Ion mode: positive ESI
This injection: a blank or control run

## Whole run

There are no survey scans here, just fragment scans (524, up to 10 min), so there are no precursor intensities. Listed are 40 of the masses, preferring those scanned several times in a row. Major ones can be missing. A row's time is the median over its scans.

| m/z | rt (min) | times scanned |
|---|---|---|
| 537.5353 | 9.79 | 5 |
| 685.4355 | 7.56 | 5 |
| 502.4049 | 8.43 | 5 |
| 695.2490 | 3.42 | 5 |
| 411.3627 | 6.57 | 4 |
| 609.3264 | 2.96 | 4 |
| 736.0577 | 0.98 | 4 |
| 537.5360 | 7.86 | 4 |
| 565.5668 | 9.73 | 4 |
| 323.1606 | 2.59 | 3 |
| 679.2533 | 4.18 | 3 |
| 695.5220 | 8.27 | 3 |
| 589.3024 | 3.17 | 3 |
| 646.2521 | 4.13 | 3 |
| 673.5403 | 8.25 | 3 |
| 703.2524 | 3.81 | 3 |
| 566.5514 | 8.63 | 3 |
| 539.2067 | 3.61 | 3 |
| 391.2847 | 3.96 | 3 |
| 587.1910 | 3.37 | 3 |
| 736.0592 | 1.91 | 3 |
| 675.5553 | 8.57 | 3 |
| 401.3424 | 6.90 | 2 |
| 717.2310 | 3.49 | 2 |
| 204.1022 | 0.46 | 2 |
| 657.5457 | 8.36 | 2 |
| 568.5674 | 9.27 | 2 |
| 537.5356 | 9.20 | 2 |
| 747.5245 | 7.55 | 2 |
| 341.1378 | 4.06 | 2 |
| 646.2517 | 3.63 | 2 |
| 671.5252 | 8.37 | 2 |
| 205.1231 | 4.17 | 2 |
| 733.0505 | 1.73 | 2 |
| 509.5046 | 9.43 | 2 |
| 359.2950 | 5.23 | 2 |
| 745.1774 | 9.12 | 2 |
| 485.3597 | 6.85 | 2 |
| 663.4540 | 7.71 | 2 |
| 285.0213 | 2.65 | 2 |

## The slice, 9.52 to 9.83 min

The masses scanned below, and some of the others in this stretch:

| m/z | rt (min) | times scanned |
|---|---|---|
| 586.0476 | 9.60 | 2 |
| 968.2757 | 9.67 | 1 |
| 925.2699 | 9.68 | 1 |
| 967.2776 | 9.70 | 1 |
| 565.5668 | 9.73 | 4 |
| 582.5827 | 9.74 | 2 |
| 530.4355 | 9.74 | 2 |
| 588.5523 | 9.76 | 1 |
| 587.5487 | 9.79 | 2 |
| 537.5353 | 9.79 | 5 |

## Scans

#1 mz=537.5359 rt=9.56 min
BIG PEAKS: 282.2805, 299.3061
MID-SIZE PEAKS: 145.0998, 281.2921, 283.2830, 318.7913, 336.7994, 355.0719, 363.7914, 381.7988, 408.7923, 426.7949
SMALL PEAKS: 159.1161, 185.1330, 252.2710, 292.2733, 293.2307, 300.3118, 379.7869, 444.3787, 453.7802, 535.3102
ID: C34H69N2O2+; most likely C34H68N2O2 as [M+H]+. No structure assigned. Some main peaks are unassigned, so the spectrum may be mixed.

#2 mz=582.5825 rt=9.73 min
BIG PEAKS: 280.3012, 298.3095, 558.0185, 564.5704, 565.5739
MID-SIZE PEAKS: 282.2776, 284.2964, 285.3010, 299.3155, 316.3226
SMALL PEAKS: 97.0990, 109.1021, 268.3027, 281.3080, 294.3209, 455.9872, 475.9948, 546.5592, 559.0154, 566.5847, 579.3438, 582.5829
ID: The ion is C37H76NO3+. A better scan would help confirm this.

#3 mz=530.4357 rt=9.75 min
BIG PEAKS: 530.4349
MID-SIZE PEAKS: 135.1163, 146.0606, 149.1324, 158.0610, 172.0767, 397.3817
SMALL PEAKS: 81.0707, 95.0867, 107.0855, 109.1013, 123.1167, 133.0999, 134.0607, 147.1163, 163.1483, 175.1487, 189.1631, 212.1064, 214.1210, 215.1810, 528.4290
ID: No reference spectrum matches. Formula: undetermined. Fragments with one fitting formula: 163.1483 C12H19+, 149.1324 C11H17+, 123.1167 C9H15+, 109.1013 C8H13+, 107.0855 C8H11+.

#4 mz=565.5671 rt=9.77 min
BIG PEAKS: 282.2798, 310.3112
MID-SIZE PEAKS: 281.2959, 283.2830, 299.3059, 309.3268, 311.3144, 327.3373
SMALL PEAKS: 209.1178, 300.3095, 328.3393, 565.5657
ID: [M+H]+ of C36H72N2O2; probably N-[2-(hexadecanoylamino)ethyl]octadecanamide, CCCCCCCCCCCCCCCCCC(=O)NCCNC(=O)CCCCCCCCCCCCCCC or a near isomer. Estimated probability 0.73.

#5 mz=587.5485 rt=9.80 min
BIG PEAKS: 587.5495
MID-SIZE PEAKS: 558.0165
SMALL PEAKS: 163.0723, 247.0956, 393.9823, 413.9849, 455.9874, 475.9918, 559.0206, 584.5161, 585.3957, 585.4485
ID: Appears at about the same time as scan 4, and together they fit one molecule, C36H72N2O2, as [M+H]+ there and [M+Na]+ here. The ion is then C36H72N2NaO2+.

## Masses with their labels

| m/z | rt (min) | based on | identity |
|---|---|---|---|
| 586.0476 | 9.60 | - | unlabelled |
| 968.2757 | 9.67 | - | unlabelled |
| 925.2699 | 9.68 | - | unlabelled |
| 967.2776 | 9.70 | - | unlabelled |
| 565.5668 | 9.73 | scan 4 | likely N-[2-(hexadecanoylamino)ethyl]octadecanamide or an isomer, C36H72N2O2 [M+H]+, usually a lab contaminant |
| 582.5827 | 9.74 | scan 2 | probably C37H76NO3+ |
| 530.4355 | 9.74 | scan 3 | unlabelled |
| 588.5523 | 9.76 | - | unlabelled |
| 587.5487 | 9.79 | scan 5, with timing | probably [M+Na]+ of the molecule that gives 565.5668 (likely N-[2-(hexadecanoylamino)ethyl]octadecanamide or an isomer), usually a lab contaminant |
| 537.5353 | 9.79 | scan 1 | probably C34H68N2O2 [M+H]+ (the spectrum may be mixed) |

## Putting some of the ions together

- At 9.73 min, 2 masses probably come from one molecule, likely N-[2-(hexadecanoylamino)ethyl]octadecanamide or an isomer (C36H72N2O2), usually a lab contaminant: 565.5668 [M+H]+ and 587.5487 [M+Na]+.